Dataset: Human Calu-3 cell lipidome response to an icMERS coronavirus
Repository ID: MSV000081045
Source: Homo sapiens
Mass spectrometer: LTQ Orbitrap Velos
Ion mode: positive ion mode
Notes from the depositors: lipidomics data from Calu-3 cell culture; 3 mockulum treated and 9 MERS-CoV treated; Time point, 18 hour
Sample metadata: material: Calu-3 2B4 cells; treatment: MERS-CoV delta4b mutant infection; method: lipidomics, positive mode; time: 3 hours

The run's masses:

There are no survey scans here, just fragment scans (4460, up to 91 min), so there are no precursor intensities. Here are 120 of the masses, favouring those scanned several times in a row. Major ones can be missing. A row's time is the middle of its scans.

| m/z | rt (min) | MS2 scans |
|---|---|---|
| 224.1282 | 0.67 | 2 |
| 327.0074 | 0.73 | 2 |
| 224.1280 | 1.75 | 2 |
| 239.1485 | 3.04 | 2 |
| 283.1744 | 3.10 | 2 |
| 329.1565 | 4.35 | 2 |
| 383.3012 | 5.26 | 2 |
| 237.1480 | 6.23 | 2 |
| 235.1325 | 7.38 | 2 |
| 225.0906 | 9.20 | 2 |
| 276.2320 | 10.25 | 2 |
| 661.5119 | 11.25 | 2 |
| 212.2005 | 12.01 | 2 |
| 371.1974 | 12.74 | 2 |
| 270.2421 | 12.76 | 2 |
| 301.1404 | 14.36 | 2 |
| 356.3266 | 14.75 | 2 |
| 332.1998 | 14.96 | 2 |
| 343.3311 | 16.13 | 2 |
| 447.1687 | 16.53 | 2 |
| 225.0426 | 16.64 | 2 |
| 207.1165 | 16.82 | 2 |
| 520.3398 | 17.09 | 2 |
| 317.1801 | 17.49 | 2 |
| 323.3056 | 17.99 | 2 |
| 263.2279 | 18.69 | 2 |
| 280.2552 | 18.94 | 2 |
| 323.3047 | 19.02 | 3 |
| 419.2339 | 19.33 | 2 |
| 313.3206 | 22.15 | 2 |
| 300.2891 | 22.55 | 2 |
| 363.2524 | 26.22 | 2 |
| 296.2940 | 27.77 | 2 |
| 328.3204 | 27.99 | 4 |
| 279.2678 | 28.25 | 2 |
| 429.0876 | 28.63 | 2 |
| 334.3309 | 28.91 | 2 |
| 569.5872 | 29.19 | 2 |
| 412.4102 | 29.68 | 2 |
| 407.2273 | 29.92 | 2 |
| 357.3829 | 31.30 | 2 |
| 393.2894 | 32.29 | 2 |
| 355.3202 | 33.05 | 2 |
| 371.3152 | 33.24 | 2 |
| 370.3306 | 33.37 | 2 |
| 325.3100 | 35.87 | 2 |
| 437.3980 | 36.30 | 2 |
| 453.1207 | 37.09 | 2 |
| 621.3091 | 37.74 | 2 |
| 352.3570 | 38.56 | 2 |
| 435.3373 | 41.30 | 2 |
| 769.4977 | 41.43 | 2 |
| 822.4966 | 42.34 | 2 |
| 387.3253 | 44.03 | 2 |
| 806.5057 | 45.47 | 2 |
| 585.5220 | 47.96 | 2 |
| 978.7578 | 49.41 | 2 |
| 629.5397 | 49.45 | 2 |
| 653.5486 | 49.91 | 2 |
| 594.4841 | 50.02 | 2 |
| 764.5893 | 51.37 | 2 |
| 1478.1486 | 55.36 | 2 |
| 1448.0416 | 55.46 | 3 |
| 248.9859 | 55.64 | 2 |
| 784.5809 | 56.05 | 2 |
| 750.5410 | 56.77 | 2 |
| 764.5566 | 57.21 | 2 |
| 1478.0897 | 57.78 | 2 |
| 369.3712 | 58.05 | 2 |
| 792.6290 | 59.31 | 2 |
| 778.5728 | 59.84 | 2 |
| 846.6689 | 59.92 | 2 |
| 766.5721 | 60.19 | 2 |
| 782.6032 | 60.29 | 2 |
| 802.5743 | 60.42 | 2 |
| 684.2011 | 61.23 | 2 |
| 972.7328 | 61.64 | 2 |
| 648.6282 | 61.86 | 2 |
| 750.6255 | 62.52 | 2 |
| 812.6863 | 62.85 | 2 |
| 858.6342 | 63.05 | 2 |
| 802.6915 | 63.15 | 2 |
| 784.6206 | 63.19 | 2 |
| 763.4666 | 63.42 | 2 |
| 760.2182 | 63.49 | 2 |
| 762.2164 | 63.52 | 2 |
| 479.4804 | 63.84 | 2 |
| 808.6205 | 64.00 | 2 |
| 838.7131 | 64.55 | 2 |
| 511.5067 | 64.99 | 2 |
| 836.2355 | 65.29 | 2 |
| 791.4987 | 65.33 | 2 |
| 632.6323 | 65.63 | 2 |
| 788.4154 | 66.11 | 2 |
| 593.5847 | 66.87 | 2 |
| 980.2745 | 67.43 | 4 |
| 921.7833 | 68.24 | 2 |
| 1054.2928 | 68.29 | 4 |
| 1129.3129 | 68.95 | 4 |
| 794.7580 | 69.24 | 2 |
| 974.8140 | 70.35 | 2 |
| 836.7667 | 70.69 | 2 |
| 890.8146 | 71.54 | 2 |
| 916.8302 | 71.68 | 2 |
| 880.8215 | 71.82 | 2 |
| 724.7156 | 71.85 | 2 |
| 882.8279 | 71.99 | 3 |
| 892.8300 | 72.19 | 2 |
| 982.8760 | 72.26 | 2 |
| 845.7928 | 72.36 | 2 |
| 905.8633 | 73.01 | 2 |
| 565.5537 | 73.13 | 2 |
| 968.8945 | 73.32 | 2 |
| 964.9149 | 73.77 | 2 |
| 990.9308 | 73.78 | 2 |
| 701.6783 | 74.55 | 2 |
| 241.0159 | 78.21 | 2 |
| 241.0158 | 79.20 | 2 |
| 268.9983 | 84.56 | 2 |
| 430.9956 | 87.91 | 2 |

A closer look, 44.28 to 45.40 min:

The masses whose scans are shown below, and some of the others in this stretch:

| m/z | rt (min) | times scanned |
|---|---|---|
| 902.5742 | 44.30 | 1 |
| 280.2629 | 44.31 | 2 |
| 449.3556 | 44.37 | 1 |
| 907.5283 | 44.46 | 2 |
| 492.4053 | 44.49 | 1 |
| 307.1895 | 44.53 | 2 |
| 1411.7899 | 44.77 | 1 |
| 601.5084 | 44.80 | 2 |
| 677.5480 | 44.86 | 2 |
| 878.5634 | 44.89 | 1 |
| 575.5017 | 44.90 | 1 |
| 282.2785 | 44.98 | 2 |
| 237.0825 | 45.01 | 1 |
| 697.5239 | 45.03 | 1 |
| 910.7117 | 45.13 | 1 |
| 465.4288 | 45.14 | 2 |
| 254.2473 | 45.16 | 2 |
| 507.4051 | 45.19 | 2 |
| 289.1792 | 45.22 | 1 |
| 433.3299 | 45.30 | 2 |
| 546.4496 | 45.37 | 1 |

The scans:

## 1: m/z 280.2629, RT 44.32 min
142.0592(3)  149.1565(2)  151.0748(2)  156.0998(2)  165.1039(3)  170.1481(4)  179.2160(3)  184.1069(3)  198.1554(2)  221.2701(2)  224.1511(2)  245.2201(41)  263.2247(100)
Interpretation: Composition C18H34NO+; not identified further. This scan alone may not settle the call.

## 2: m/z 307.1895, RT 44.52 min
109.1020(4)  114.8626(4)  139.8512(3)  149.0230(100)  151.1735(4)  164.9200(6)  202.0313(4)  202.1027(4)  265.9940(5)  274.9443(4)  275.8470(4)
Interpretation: Likely formula C18H26O4 ([M+H]+, ion C18H27O4+). Likely class: Benzene and substituted derivatives. This scan alone may not settle the call.
Peak formulas, by exact mass:
  109.1020 = C8H13+
  149.0230 = C8H5O3+

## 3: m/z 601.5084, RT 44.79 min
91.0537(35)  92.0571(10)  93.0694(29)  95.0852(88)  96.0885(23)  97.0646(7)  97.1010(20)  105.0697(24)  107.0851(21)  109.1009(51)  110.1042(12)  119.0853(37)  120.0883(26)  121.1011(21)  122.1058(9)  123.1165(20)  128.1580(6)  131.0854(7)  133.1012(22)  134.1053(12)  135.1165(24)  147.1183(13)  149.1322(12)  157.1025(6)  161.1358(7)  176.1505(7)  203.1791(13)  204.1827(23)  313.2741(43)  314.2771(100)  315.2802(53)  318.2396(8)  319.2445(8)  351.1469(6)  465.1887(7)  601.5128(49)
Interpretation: By mass alone: 149.1322 C11H17+, 135.1165 C10H15+, 133.1012 C10H13+, 131.0854 C10H11+, 123.1165 C9H15+, 121.1011 C9H13+, 119.0853 C9H11+, 109.1009 C8H13+, 107.0851 C8H11+, 105.0697 C8H9+, 97.1010 C7H13+, 97.0646 C6H9O+, 95.0852 C7H11+, 93.0694 C7H9+, 91.0537 C7H7+. Commonly read as 91.0537 (benzyl or tropylium), though other structures fit. No formula scored well. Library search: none.

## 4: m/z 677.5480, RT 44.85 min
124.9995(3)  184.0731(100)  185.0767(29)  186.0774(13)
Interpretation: Reads as inorganic or metal-containing ion. This scan alone may not settle the call.

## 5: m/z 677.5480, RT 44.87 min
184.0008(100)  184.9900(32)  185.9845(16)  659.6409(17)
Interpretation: Reads as inorganic or metal-containing ion. This scan alone may not settle the call.

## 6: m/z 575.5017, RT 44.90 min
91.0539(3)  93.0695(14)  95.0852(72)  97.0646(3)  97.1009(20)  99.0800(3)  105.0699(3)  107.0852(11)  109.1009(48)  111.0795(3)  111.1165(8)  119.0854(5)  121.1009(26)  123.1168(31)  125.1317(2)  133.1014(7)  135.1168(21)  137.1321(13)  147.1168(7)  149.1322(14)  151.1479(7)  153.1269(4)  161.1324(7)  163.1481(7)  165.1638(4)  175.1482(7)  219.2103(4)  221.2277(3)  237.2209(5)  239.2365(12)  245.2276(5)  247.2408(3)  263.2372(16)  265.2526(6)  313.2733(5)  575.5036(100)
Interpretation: Composition C37H67O4+; not identified further.
Peak formulas, by exact mass:
  93.0695 = C7H9+
  95.0852 = C7H11+
  97.0646 = C6H9O+
  97.1009 = C7H13+
  99.0800 = C6H11O+
  105.0699 = C8H9+
  107.0852 = C8H11+
  109.1009 = C8H13+
  111.1165 = C8H15+
  119.0854 = C9H11+
  121.1009 = C9H13+
  123.1168 = C9H15+
  133.1014 = C10H13+
  135.1168 = C10H15+
  137.1321 = C10H17+
  147.1168 = C11H15+
  149.1322 = C11H17+
  151.1479 = C11H19+
  153.1269 = C10H17O+
  161.1324 = C12H17+
  163.1481 = C12H19+
  165.1638 = C12H21+
  175.1482 = C13H19+
  219.2103 = C16H27+
  237.2209 = C16H29O+
  239.2365 = C16H31O+
  247.2408 = C18H31+
  263.2372 = C18H31O+
  265.2526 = C18H33O+
  313.2733 = C19H37O3+
  575.5036 = C37H67O4+ (precursor)

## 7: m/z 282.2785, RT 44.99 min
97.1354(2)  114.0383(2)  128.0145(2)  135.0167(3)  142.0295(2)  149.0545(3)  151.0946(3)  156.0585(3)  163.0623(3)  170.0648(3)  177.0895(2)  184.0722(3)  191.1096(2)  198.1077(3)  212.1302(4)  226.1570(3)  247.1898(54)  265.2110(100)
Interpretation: Composition C18H36NO+; not identified further. This scan alone may not settle the call. Some main peaks are unassigned, so the spectrum may be mixed.

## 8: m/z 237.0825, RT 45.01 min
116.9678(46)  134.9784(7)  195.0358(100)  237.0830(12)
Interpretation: Reads as inorganic or metal-containing ion.

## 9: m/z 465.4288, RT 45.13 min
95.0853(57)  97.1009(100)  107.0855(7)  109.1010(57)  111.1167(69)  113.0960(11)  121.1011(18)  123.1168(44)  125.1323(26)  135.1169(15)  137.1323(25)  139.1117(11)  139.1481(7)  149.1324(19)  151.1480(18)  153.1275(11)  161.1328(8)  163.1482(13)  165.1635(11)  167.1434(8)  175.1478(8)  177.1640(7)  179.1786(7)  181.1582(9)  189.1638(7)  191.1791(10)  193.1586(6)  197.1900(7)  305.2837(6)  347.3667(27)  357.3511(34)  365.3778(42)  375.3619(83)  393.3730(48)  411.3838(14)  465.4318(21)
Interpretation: Tentative composition C30H57O3+.
Peak formulas, by exact mass:
  95.0853 = C7H11+
  97.1009 = C7H13+
  107.0855 = C8H11+
  109.1010 = C8H13+
  111.1167 = C8H15+
  113.0960 = C7H13O+
  121.1011 = C9H13+
  123.1168 = C9H15+
  125.1323 = C9H17+
  135.1169 = C10H15+
  137.1323 = C10H17+
  139.1117 = C9H15O+
  139.1481 = C10H19+
  149.1324 = C11H17+
  151.1480 = C11H19+
  153.1275 = C10H17O+
  161.1328 = C12H17+
  163.1482 = C12H19+
  165.1635 = C12H21+
  167.1434 = C11H19O+
  175.1478 = C13H19+
  177.1640 = C13H21+
  179.1786 = C13H23+
  181.1582 = C12H21O+
  189.1638 = C14H21+
  191.1791 = C14H23+
  193.1586 = C13H21O+
  197.1900 = C13H25O+
  305.2837 = C21H37O+
  347.3667 = C25H47+
  365.3778 = C25H49O+
  375.3619 = C26H47O+ (loss of C4H10O2)
  393.3730 = C26H49O2+ (loss of C4H8O)
  411.3838 = C26H51O3+ (loss of C4H6)
  465.4318 = C30H57O3+ (precursor)

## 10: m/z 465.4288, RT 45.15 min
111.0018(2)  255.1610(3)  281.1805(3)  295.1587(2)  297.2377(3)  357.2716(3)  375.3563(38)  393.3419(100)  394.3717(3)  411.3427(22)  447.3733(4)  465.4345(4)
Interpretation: Tentative composition C30H57O3+. Another ion of the same compound would help confirm this. Some main peaks are unassigned, so the spectrum may be mixed.

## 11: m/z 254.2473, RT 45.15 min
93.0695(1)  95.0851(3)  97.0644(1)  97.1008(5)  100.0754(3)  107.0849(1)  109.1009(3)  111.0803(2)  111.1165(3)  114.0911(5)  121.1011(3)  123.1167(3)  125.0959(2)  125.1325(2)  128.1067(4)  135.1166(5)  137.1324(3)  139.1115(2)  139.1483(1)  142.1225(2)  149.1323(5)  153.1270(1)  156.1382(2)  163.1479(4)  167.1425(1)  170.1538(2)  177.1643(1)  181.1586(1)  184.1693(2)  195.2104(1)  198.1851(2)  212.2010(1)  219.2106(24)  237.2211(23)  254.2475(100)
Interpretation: A weak lead: FA 16:1 amide, C16H31NO, [M+H]+.
Peak formulas, by exact mass:
  95.0851 = C7H11+
  97.0644 = C6H9O+
  97.1008 = C7H13+
  100.0754 = C5H10NO+
  107.0849 = C8H11+
  109.1009 = C8H13+
  111.0803 = C7H11O+
  111.1165 = C8H15+
  114.0911 = C6H12NO+
  121.1011 = C9H13+
  123.1167 = C9H15+
  125.0959 = C8H13O+
  125.1325 = C9H17+
  128.1067 = C7H14NO+
  135.1166 = C10H15+
  137.1324 = C10H17+
  139.1115 = C9H15O+
  142.1225 = C8H16NO+
  153.1270 = C10H17O+
  156.1382 = C9H18NO+ (loss of C7H14)
  167.1425 = C11H19O+ (loss of C5H13N)
  170.1538 = C10H20NO+ (loss of C6H12)
  181.1586 = C12H21O+ (loss of C4H11N)
  184.1693 = C11H22NO+ (loss of C5H10)
  198.1851 = C12H24NO+ (loss of C4H8)
  219.2106 = C16H27+ (loss of H2O + NH3)
  237.2211 = C16H29O+ (loss of NH3)
  254.2475 = C16H32NO+ (precursor)

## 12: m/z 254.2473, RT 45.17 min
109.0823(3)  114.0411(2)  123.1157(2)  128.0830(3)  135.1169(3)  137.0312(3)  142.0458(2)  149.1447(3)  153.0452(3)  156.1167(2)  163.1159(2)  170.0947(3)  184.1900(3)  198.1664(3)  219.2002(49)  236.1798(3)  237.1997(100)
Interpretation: Composition C16H32NO+; not identified further. This scan alone may not settle the call. Some main peaks are unassigned, so the spectrum may be mixed.

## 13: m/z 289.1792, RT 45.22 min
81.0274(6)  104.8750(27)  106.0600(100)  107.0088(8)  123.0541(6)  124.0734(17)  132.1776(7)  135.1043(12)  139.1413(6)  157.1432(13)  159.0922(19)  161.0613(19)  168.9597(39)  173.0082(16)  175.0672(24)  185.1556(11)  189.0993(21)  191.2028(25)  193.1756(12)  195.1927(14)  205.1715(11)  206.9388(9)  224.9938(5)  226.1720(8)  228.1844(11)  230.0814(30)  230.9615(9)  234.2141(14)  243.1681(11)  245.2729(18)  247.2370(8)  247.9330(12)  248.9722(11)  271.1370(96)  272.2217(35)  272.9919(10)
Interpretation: Tentative composition C18H25O3+. This scan alone may not settle the call.

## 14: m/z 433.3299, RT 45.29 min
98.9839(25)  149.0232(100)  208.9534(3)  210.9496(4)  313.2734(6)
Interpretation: Tentative composition C27H45O4+.
Candidates for C27H44O4 [M+H]+, with the chance of each:
  2-O-decyl 1-O-nonyl benzene-1,2-dicarboxylate, CCCCCCCCCCOC(=O)c1ccccc1C(=O)OCCCCCCCCC, p=16%
  other, p=84%
Peak formulas, by exact mass:
  149.0232 = C8H5O3+
  313.2734 = C19H37O3+

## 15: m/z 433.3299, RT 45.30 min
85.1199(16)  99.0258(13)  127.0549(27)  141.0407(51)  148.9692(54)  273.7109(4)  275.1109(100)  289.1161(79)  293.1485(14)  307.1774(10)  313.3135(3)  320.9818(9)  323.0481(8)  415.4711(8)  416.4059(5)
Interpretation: Tentative composition C27H45O4+. This scan alone may not settle the call. Some main peaks are unassigned, so the spectrum may be mixed.

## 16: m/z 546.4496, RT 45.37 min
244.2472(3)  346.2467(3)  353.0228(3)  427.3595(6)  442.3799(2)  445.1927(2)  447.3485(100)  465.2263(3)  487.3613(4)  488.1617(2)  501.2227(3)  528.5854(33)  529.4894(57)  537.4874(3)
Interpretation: Tentative composition C34H60NO4+. This scan alone may not settle the call.

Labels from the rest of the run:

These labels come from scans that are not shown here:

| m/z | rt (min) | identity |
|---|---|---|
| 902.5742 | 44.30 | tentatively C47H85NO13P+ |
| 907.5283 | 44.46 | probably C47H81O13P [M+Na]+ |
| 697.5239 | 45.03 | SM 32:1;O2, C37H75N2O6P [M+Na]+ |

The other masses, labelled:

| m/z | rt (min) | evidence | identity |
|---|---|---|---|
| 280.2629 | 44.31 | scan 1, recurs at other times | probably C18H34NO+ (perhaps background, or a peak's tail) |
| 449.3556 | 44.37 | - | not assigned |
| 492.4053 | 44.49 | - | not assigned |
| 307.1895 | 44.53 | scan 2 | probably C18H26O4 [M+H]+ |
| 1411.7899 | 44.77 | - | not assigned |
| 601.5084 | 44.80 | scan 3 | not assigned |
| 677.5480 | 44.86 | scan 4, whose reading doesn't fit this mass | not assigned |
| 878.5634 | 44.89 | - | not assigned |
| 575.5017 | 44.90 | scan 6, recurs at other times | C37H67O4+ (perhaps background, or a peak's tail) |
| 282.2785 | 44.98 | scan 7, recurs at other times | probably C18H36NO+ (the spectrum may be mixed) (perhaps background, or a peak's tail) |
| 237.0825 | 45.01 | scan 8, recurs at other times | probably an inorganic or metal-containing ion (perhaps background, or a peak's tail) |
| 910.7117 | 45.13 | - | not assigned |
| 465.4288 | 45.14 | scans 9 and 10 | tentatively C30H57O3+ |
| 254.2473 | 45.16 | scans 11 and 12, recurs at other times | tentatively FA 16:1 amide, C16H31NO [M+H]+ (perhaps background, or a peak's tail) |
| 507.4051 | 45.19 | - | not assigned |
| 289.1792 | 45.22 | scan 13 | tentatively C18H25O3+ |
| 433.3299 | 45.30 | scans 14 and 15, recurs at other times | tentatively C27H45O4+ (perhaps background, or a peak's tail) |
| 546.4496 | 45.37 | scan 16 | tentatively C34H60NO4+ |